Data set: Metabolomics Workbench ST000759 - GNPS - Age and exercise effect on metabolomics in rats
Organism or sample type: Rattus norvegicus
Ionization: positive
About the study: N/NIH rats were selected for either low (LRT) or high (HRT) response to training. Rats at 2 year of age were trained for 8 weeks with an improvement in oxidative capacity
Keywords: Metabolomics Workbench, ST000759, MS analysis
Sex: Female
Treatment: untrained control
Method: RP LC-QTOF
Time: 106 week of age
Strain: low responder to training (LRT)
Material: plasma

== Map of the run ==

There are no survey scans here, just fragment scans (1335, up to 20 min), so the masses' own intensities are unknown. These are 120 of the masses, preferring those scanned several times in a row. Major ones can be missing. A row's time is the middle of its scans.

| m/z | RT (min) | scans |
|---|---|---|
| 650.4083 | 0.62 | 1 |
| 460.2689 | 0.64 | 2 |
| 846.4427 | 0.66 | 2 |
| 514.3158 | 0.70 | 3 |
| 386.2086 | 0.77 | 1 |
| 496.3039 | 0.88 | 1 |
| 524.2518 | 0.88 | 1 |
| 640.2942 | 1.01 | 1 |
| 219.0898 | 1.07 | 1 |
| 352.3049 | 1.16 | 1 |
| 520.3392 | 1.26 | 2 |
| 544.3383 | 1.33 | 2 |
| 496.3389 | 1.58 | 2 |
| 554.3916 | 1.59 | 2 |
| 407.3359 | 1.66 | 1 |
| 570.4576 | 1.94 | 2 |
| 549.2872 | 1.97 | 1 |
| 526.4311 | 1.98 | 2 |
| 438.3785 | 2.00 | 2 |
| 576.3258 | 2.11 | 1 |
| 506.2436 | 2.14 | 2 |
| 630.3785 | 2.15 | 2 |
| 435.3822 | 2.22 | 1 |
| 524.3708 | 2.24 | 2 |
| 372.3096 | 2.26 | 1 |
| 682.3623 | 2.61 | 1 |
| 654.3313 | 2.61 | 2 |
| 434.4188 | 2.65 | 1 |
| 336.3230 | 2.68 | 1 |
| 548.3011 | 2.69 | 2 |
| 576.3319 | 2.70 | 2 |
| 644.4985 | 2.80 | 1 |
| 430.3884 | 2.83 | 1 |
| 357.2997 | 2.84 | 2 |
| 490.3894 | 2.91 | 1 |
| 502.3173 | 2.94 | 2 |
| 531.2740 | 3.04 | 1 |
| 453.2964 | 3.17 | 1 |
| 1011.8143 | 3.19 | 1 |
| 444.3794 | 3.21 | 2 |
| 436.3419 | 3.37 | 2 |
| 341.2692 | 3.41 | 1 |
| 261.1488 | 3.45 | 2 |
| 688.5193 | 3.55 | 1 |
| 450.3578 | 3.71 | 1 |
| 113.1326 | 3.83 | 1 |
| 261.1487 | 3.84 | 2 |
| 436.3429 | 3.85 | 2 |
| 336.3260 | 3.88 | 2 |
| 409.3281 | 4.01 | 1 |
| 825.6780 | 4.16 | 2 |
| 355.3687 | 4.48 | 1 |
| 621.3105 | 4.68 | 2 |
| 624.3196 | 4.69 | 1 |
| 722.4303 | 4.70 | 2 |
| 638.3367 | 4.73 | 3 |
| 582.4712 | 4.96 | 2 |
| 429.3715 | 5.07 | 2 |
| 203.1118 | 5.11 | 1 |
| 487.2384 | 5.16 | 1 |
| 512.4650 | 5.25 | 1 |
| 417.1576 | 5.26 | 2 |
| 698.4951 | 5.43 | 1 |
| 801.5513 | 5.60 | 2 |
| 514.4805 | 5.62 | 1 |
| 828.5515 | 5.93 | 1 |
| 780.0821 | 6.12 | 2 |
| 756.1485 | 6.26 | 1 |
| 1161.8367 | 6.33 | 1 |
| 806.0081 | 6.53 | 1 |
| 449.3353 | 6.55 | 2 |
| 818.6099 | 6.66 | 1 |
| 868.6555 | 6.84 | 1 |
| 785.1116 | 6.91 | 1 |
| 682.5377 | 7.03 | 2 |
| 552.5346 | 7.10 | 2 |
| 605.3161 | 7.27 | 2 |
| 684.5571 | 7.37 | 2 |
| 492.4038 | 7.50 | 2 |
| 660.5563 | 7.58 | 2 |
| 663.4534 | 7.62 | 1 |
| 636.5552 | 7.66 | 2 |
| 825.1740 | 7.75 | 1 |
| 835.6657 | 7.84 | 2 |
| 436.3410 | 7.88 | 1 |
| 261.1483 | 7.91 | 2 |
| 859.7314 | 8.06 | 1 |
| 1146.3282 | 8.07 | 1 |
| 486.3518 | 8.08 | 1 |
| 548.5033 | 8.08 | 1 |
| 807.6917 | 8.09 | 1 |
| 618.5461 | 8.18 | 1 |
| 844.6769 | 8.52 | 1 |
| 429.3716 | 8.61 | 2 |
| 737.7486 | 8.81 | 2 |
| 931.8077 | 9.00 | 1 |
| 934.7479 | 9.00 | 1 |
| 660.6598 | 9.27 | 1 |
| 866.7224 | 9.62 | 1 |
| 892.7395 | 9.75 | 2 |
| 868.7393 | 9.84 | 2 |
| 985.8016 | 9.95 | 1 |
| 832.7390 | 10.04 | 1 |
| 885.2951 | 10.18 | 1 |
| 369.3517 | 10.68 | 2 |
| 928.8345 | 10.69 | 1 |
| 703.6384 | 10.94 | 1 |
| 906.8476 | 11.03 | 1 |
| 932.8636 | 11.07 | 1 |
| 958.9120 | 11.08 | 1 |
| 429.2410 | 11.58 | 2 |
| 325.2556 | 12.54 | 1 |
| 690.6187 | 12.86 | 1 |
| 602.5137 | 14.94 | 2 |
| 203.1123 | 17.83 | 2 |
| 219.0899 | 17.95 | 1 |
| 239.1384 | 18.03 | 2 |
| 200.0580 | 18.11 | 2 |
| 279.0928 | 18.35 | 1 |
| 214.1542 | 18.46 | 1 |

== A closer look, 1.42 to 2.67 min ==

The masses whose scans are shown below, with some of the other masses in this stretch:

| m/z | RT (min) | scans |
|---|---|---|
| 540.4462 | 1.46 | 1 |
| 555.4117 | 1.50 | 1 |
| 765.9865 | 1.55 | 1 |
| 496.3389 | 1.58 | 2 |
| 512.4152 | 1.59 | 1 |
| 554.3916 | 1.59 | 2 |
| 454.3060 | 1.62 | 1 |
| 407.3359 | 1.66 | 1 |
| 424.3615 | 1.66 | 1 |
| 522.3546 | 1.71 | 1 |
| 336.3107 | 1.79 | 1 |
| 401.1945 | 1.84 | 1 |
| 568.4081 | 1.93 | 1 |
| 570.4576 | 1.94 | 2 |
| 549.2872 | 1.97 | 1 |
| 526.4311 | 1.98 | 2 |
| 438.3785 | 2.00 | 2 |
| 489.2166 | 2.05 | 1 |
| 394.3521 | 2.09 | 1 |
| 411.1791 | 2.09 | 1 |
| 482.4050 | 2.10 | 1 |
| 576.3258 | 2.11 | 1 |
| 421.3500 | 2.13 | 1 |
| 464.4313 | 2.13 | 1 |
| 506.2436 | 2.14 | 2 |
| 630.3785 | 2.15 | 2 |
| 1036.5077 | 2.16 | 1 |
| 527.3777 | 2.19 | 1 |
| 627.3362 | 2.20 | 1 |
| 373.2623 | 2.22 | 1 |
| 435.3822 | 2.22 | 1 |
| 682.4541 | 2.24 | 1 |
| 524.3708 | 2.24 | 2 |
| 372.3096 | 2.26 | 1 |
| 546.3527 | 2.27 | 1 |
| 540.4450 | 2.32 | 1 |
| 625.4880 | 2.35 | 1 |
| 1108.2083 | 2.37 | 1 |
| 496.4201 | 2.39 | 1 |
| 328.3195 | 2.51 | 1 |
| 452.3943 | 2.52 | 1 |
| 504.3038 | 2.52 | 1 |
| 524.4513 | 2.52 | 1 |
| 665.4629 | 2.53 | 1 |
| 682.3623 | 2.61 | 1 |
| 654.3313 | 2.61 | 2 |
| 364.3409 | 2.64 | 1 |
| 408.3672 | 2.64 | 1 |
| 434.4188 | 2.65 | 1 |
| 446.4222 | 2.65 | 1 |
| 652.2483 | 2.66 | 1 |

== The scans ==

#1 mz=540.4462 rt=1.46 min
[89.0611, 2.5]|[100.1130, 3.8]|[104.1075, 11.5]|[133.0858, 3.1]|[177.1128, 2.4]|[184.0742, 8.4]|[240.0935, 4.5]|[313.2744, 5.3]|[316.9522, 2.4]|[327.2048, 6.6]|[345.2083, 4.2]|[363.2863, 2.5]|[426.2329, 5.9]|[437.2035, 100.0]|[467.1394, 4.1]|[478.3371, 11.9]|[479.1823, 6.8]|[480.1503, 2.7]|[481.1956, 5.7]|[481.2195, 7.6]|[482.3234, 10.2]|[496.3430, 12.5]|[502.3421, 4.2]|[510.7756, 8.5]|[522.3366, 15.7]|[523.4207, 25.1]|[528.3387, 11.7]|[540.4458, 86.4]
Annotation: Losses from the precursor: NH3 to 523.4207. Fragments with one fitting formula: 104.1075 C5H14NO+. Formula: undetermined. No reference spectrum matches.

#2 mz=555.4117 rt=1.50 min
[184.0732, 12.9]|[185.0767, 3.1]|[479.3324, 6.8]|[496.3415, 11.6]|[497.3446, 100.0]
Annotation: Losses from the precursor: C3H9N to 496.3415. Tentative formulas, best first: C29H55N4O6+ 0.10. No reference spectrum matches.

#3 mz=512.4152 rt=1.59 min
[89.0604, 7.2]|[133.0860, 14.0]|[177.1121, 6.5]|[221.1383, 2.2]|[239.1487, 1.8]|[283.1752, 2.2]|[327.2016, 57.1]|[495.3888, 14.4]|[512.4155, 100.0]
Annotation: Ion C26H58NO8+, likely [M+NH4]+ of C26H54O8; structure open. Estimated probability 0.97.
Assigned peaks: m/z 89.0604 C4H9O2+; m/z 133.0860 C6H13O3+; m/z 177.1121 C8H17O4+; m/z 327.2016 C14H31O8+; m/z 495.3888 C26H55O8+ (loss of NH3); m/z 512.4155 C26H58NO8+ (precursor)
Candidates for C26H54O8 [M+NH4]+, with the chance of each: 0.14 Dodecylheptaglycol, CCCCCCCCCCCCOCCOCCOCCOCCOCCOCCOCCO; 0.07 CCCCCCCCCCC(C)OCCOCCOCCOCCOCCOCCOCCO (in silico); 0.06 CCCCCCCC(CCCC)OCCOCCOCCOCCOCCOCCOCCO; 0.73 not listed

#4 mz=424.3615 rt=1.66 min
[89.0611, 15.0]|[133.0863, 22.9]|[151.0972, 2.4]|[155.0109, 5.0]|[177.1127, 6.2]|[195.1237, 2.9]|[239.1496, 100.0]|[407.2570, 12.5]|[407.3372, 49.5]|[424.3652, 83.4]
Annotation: [M+NH4]+ of C22H46O6: Laureth-5, CCCCCCCCCCCCOCCOCCOCCOCCOCCO, or an isomer much like it. Estimated probability 0.95. Class: Organooxygen compounds.
Assigned peaks: m/z 239.1496 C10H23O6+; m/z 407.3372 C22H47O6+ (loss of NH3); m/z 424.3652 C22H50NO6+ (precursor)
Candidates for C22H46O6 [M+NH4]+, with the chance of each: 0.39 Laureth-5, CCCCCCCCCCCCOCCOCCOCCOCCOCCO; 0.04 CCCCCCCCCCC(C)OCCOCCOCCOCCOCCO; 0.57 not listed

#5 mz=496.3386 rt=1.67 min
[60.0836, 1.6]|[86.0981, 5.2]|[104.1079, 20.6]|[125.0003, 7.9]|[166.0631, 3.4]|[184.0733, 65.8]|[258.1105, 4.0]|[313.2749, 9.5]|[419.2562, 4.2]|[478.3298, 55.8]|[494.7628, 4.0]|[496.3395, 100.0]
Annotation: [M+H]+ of LPC 16:0, C24H50NO7P (rule-based lipid annotation).
Assigned peaks: m/z 104.1079 C5H14NO+; m/z 125.0003 C2H6O4P+; m/z 166.0631 C5H13NO3P+; m/z 184.0733 C5H15NO4P+; m/z 258.1105 C8H21NO6P+; m/z 313.2749 C19H37O3+; m/z 419.2562 C21H40O6P+; m/z 478.3298 C24H49NO6P+ (loss of H2O); m/z 496.3395 C24H51NO7P+ (precursor)

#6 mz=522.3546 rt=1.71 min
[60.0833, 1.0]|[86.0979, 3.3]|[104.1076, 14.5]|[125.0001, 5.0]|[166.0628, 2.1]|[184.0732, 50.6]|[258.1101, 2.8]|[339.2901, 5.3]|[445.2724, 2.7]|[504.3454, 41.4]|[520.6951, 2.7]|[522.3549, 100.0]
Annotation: Level 3: LPC 18:1 | C26H52NO7P | [M+H]+.
Assigned peaks: m/z 104.1076 C5H14NO+; m/z 125.0001 C2H6O4P+; m/z 166.0628 C5H13NO3P+; m/z 184.0732 C5H15NO4P+; m/z 258.1101 C8H21NO6P+; m/z 339.2901 C21H39O3+; m/z 445.2724 C23H42O6P+; m/z 504.3454 C26H51NO6P+ (loss of H2O); m/z 522.3549 C26H53NO7P+ (precursor)

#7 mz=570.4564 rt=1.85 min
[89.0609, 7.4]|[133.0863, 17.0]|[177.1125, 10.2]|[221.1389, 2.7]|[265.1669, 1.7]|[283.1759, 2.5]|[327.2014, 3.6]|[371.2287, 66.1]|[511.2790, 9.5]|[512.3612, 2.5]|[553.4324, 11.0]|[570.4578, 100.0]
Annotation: Ion C29H64NO9+, likely [M+NH4]+ of C29H60O9; structure open. Estimated probability 0.96.
Assigned peaks: m/z 89.0609 C4H9O2+; m/z 133.0863 C6H13O3+; m/z 177.1125 C8H17O4+; m/z 221.1389 C10H21O5+; m/z 327.2014 C14H31O8+; m/z 371.2287 C16H35O9+; m/z 553.4324 C29H61O9+ (loss of NH3); m/z 570.4578 C29H64NO9+ (precursor)
Candidates for C29H60O9 [M+NH4]+, with the chance of each: 0.23 CCCCCCCCCCCC(C)OCCOCCOCCOCCOCCOCCOCCOCCO; 0.06 CCCCCCCCCCCCCOCCOCCOCCOCCOCCOCCOCCOCCO; 0.03 CCCCCCC(CCCCCC)OCCOCCOCCOCCOCCOCCOCCOCCO (in silico); 0.68 not listed

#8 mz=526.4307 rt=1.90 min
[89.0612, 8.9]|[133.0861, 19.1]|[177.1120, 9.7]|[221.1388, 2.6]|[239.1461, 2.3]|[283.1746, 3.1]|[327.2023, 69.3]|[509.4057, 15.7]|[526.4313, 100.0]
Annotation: Ion C27H60NO8+, likely [M+NH4]+ of C27H56O8; structure open. Estimated probability 0.92.
Assigned peaks: m/z 283.1746 C12H27O7+; m/z 327.2023 C14H31O8+; m/z 509.4057 C27H57O8+ (loss of NH3); m/z 526.4313 C27H60NO8+ (precursor)

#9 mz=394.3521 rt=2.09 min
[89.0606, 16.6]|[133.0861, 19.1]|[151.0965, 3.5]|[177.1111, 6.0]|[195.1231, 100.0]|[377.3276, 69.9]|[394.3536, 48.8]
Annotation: Ion C21H48NO5+, likely [M+NH4]+ of C21H44O5; structure open. Estimated probability 0.95.
Assigned peaks: m/z 195.1231 C8H19O5+; m/z 377.3276 C21H45O5+ (loss of NH3); m/z 394.3536 C21H48NO5+ (precursor)
Candidates for C21H44O5 [M+NH4]+, with the chance of each: 0.26 2-[2-[2-(2-tridecoxyethoxy)ethoxy]ethoxy]ethanol, CCCCCCCCCCCCCOCCOCCOCCOCCO; 0.03 2-[2-[2-[2-(11-methyldodecoxy)ethoxy]ethoxy]ethoxy]ethanol, CC(C)CCCCCCCCCCOCCOCCOCCOCCO; 0.71 not listed

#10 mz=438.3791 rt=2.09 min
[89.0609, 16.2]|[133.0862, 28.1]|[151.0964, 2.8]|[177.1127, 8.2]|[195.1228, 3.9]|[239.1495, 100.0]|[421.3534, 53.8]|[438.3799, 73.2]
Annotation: Ion C23H52NO6+, likely [M+NH4]+ of C23H48O6; structure open. Estimated probability 0.98.
Assigned peaks: m/z 239.1495 C10H23O6+; m/z 421.3534 C23H49O6+ (loss of NH3); m/z 438.3799 C23H52NO6+ (precursor)
Candidates for C23H48O6 [M+NH4]+, with the chance of each: 0.20 2-[2-[2-[2-(2-tridecoxyethoxy)ethoxy]ethoxy]ethoxy]ethanol, CCCCCCCCCCCCCOCCOCCOCCOCCOCCO; 0.08 CCCCCCCCCCCC(C)OCCOCCOCCOCCOCCO (in silico); 0.03 CC(C)CC(C)CCCC(C)CCOCCOCCOCCOCCOCCO; 0.69 not listed

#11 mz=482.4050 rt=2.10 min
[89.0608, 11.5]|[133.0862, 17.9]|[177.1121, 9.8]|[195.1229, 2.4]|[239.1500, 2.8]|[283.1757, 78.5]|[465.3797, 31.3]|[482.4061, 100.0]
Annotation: Ion C25H56NO7+, likely [M+NH4]+ of C25H52O7; structure open. Estimated probability 0.94.
Assigned peaks: m/z 283.1757 C12H27O7+; m/z 465.3797 C25H53O7+ (loss of NH3); m/z 482.4061 C25H56NO7+ (precursor)
Candidates for C25H52O7 [M+NH4]+, with the chance of each: 0.22 CCCCCCCCCCCCCOCCOCCOCCOCCOCCOCCO; 0.10 CCCCCCCCCCCC(C)OCCOCCOCCOCCOCCOCCO (in silico); 0.68 not listed

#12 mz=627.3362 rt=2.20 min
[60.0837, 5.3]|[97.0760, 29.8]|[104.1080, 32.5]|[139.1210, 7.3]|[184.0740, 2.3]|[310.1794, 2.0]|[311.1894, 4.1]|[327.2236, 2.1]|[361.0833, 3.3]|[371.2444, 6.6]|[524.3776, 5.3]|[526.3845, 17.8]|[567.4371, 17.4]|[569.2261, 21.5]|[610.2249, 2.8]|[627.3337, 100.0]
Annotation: Fragments with one fitting formula: 104.1080 C5H14NO+, 97.0760 C5H9N2+. Commonly read as 104.1080 (choline), though other structures fit. Formula: undetermined. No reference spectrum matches.

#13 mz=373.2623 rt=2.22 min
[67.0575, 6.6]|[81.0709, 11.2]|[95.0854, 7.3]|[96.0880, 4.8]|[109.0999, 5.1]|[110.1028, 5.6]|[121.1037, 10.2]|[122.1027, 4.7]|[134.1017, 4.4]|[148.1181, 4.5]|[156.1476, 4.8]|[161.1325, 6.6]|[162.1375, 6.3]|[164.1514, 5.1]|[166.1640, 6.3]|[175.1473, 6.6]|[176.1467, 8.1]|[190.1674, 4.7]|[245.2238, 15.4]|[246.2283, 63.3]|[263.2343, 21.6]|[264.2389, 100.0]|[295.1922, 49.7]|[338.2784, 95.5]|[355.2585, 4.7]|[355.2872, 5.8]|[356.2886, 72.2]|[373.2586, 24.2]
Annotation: Fragments with one fitting formula: 161.1325 C12H17+, 95.0854 C7H11+, 81.0709 C6H9+. Formula: undetermined. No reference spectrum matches.

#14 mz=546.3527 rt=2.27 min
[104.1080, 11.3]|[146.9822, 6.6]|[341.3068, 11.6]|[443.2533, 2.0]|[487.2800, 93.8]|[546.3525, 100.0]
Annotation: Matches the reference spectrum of LPC 18:0: C26H54NO7P, ion [M+Na]+.
Assigned peaks: m/z 104.1080 C5H14NO+; m/z 146.9822 C2H5NaO4P+; m/z 341.3068 C21H41O3+; m/z 443.2533 C21H41NaO6P+; m/z 487.2800 C23H45NaO7P+ (loss of C3H9N); m/z 546.3525 C26H54NNaO7P+ (precursor)

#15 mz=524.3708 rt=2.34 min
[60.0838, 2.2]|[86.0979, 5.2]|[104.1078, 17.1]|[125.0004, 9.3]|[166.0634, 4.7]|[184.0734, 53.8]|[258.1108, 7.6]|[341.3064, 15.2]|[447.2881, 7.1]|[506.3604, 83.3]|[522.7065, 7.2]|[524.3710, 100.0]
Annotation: Elutes with scan 14, and together they fit one molecule, C26H54NO7P, as [M+Na]+ there and [M+H]+ here. lysophosphatidylcholine; LPC 18:0; C26H54NO7P; [M+H]+. The spectrum gives chain length, not branching or attachment site.
Assigned peaks: m/z 104.1078 C5H14NO+; m/z 125.0004 C2H6O4P+; m/z 166.0634 C5H13NO3P+; m/z 184.0734 C5H15NO4P+; m/z 258.1108 C8H21NO6P+; m/z 341.3064 C21H41O3+; m/z 447.2881 C23H44O6P+; m/z 506.3604 C26H53NO6P+ (loss of H2O); m/z 524.3710 C26H55NO7P+ (precursor)

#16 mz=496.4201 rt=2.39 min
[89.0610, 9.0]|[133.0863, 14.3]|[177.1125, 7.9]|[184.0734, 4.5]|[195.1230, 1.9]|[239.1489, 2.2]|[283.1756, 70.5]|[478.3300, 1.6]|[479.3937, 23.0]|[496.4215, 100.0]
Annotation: Ion C26H58NO7+, likely [M+NH4]+ of C26H54O7; structure open. Estimated probability 0.99. Class: Organooxygen compounds.
Assigned peaks: m/z 283.1756 C12H27O7+; m/z 479.3937 C26H55O7+ (loss of NH3); m/z 496.4215 C26H58NO7+ (precursor)

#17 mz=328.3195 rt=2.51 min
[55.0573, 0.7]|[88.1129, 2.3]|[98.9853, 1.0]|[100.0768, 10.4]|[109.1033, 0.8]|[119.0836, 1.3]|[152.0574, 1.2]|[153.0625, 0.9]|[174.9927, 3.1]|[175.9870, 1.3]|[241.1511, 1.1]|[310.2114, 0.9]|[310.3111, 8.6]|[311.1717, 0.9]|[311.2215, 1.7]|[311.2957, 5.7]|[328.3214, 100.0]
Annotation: Ion formula probably C20H42NO2+. Estimated probability 0.76.
Assigned peaks: m/z 88.1129 C5H14N+; m/z 100.0768 C5H10NO+; m/z 310.3111 C20H40NO+ (loss of H2O); m/z 311.2957 C20H39O2+ (loss of NH3); m/z 328.3214 C20H42NO2+ (precursor)

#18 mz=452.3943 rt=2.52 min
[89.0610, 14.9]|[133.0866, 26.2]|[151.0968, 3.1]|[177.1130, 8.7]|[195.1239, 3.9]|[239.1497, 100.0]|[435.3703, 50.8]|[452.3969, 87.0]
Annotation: Ion C24H54NO6+, likely [M+NH4]+ of C24H50O6; structure open. Estimated probability 0.98.
Assigned peaks: m/z 239.1497 C10H23O6+; m/z 435.3703 C24H51O6+ (loss of NH3); m/z 452.3969 C24H54NO6+ (precursor)
Candidates for C24H50O6 [M+NH4]+, with the chance of each: 0.43 CCCCCCCCCCCCCCOCCOCCOCCOCCOCCO; 0.05 CCCCCCCCCCCCC(C)OCCOCCOCCOCCOCCO (in silico); 0.52 not listed

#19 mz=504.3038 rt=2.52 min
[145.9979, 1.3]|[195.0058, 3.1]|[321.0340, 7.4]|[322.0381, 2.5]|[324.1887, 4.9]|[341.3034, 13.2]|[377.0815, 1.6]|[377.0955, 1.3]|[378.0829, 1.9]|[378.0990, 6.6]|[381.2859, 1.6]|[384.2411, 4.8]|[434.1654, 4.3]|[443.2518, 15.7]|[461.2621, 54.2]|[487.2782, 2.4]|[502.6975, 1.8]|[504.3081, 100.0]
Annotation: Ion formula probably C23H48NNaO7P+. This scan alone may not settle the call.

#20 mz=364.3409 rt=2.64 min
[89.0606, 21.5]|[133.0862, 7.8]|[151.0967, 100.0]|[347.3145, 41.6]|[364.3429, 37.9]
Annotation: [M+NH4]+ of C20H42O4; probably 2-[2-(2-tetradecoxyethoxy)ethoxy]ethanol, CCCCCCCCCCCCCCOCCOCCOCCO or a near isomer. Estimated probability 0.72.
Assigned peaks: m/z 151.0967 C6H15O4+; m/z 347.3145 C20H43O4+ (loss of NH3); m/z 364.3429 C20H46NO4+ (precursor)

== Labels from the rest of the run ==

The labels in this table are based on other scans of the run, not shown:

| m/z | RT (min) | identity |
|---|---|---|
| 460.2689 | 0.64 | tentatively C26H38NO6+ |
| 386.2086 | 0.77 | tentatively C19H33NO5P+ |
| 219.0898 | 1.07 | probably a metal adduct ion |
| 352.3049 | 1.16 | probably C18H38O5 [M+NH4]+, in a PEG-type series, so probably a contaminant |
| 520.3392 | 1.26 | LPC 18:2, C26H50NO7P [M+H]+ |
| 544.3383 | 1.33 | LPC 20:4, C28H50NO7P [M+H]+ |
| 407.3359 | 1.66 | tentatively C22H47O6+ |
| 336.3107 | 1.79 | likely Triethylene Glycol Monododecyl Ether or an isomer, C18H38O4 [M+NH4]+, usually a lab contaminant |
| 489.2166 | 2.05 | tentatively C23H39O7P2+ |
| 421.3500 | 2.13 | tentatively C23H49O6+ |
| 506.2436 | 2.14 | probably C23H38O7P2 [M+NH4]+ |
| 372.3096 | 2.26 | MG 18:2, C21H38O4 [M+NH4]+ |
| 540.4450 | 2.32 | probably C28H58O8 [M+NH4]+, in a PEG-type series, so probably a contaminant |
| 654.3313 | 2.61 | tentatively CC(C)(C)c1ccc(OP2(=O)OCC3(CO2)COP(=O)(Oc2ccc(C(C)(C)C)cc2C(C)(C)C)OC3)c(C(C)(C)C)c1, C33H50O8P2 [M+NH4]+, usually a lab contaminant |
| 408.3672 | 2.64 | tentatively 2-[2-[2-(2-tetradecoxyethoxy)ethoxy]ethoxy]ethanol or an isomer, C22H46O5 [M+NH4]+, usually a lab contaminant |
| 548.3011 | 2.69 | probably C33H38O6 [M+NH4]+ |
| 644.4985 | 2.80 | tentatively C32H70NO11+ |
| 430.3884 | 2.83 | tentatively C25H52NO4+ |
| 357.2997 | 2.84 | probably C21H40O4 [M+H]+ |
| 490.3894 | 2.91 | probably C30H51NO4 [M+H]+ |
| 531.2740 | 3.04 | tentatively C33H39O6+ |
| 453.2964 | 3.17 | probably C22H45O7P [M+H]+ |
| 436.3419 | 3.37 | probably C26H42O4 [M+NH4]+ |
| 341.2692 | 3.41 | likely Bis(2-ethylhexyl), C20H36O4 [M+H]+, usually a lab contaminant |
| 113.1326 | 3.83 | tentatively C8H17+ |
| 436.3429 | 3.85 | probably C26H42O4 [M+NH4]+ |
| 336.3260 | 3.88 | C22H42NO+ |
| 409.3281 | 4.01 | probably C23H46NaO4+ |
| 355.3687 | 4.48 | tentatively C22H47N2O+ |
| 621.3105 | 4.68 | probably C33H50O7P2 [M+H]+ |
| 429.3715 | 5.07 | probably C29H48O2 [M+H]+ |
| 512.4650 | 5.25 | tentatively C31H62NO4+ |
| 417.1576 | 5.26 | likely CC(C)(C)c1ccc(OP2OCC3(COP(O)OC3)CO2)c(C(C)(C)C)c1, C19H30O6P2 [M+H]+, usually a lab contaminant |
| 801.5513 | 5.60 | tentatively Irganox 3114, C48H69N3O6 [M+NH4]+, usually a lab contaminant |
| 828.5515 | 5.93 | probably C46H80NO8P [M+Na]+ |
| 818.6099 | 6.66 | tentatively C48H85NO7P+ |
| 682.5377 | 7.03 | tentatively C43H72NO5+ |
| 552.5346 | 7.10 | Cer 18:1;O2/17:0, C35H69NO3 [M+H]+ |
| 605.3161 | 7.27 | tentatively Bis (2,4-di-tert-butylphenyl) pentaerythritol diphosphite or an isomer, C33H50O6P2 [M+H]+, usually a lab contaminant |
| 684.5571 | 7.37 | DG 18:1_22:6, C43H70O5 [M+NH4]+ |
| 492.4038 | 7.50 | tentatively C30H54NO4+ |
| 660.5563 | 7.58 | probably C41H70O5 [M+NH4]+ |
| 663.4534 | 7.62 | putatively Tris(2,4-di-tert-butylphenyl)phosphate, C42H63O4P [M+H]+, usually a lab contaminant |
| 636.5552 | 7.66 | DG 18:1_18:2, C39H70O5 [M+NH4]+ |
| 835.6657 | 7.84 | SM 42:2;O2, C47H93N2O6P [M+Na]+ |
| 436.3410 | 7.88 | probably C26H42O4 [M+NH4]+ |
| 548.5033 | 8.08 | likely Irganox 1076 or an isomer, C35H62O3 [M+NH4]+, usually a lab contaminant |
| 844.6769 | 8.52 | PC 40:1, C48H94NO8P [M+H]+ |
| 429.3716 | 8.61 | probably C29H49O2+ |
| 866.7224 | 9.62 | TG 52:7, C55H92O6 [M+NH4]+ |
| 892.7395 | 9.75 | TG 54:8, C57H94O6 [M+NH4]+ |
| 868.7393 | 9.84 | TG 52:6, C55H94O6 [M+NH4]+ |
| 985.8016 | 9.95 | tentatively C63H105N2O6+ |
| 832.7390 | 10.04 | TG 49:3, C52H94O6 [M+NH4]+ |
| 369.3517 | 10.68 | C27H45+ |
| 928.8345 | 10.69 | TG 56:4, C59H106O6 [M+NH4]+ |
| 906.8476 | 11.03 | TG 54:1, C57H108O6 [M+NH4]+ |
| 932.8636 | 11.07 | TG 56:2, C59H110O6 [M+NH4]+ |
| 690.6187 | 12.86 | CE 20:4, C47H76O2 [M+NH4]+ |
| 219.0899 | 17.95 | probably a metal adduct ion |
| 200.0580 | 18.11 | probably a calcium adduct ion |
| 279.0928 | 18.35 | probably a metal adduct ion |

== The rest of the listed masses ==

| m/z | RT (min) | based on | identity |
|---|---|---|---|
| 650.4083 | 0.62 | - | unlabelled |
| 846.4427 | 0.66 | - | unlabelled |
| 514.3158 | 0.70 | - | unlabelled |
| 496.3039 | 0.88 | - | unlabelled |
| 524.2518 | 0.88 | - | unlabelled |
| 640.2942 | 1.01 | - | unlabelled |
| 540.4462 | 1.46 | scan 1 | unlabelled |
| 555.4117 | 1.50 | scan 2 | unlabelled |
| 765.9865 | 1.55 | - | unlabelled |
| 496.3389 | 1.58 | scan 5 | LPC 16:0, C24H50NO7P [M+H]+ |
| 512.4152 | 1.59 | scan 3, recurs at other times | probably C26H54O8 [M+NH4]+ (perhaps background, or a peak's tail) |
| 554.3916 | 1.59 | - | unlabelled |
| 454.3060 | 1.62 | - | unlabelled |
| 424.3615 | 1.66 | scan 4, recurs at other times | Laureth-5 or an isomer, C22H46O6 [M+NH4]+, usually a lab contaminant (perhaps background, or a peak's tail) |
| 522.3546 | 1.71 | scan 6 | LPC 18:1, C26H52NO7P [M+H]+ |
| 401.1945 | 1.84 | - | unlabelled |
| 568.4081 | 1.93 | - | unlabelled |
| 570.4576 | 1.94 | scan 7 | probably C29H60O9 [M+NH4]+, in a PEG-type series, so probably a contaminant |
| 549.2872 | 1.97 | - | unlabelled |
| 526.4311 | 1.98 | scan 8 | probably C27H56O8 [M+NH4]+, in a PEG-type series, so probably a contaminant |
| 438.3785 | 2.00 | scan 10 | probably C23H48O6 [M+NH4]+, in a PEG-type series, so probably a contaminant |
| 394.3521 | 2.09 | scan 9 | probably C21H44O5 [M+NH4]+, in a PEG-type series, so probably a contaminant |
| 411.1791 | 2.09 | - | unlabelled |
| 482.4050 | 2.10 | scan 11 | probably C25H52O7 [M+NH4]+, in a PEG-type series, so probably a contaminant |
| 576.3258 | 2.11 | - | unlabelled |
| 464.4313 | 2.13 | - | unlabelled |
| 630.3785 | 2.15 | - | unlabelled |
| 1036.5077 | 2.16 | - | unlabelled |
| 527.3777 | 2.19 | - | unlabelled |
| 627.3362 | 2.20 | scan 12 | unlabelled |
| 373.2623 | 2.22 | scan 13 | unlabelled |
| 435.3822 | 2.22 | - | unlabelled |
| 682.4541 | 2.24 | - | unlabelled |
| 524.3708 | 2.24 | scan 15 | LPC 18:0, C26H54NO7P [M+H]+ |
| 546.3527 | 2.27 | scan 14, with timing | probably [M+Na]+ of the molecule that gives 524.3708 (LPC 18:0) |
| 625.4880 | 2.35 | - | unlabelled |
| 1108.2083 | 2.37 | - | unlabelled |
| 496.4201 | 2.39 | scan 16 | probably C26H54O7 [M+NH4]+, in a PEG-type series, so probably a contaminant |
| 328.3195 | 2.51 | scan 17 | tentatively C20H42NO2+ |
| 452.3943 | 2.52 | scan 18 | probably C24H50O6 [M+NH4]+, in a PEG-type series, so probably a contaminant |
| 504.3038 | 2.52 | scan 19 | tentatively C23H48NNaO7P+ |
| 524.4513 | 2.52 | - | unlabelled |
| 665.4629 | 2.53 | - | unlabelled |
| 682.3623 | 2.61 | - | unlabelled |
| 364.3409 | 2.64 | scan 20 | likely 2-[2-(2-tetradecoxyethoxy)ethoxy]ethanol or an isomer, C20H42O4 [M+NH4]+, usually a lab contaminant |
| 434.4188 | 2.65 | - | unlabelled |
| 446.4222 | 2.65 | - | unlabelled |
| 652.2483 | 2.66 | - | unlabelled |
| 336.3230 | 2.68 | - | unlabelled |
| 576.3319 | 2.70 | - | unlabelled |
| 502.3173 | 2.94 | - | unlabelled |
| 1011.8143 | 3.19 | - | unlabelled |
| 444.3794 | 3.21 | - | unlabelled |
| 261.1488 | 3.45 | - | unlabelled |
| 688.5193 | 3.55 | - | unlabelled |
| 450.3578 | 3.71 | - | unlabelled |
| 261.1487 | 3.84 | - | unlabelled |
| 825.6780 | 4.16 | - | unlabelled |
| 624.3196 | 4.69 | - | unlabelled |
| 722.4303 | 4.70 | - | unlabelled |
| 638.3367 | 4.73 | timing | probably [M+NH4]+ of the molecule that gives 621.3105 (C33H50O7P2) |
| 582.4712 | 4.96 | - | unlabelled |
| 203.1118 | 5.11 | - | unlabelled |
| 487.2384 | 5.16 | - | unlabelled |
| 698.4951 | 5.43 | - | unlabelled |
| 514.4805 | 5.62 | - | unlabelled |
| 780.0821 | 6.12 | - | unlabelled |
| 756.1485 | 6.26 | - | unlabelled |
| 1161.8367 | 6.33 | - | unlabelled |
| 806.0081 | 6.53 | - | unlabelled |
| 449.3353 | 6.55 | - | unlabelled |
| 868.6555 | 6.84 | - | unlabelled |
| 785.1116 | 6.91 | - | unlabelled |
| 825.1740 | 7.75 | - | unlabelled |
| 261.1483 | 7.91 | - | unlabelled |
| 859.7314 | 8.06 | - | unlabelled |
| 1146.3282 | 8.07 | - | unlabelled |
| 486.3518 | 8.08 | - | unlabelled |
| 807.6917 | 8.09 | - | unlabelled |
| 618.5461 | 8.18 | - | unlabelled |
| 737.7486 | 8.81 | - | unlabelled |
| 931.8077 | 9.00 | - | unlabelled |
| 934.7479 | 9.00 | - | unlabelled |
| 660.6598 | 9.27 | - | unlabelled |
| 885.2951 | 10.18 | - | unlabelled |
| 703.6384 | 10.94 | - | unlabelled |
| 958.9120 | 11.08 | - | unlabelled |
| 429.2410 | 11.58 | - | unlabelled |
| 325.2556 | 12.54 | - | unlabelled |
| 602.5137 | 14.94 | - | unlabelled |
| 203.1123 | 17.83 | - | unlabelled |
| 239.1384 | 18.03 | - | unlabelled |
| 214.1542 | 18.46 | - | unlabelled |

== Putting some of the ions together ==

- At 2.24 min, 2 masses probably come from one molecule, LPC 18:0 (C26H54NO7P): 524.3708 [M+H]+ and 546.3527 [M+Na]+.
- At 4.68 min, 2 masses probably come from one molecule, C33H50O7P2: 621.3105 [M+H]+ and 638.3367 [M+NH4]+.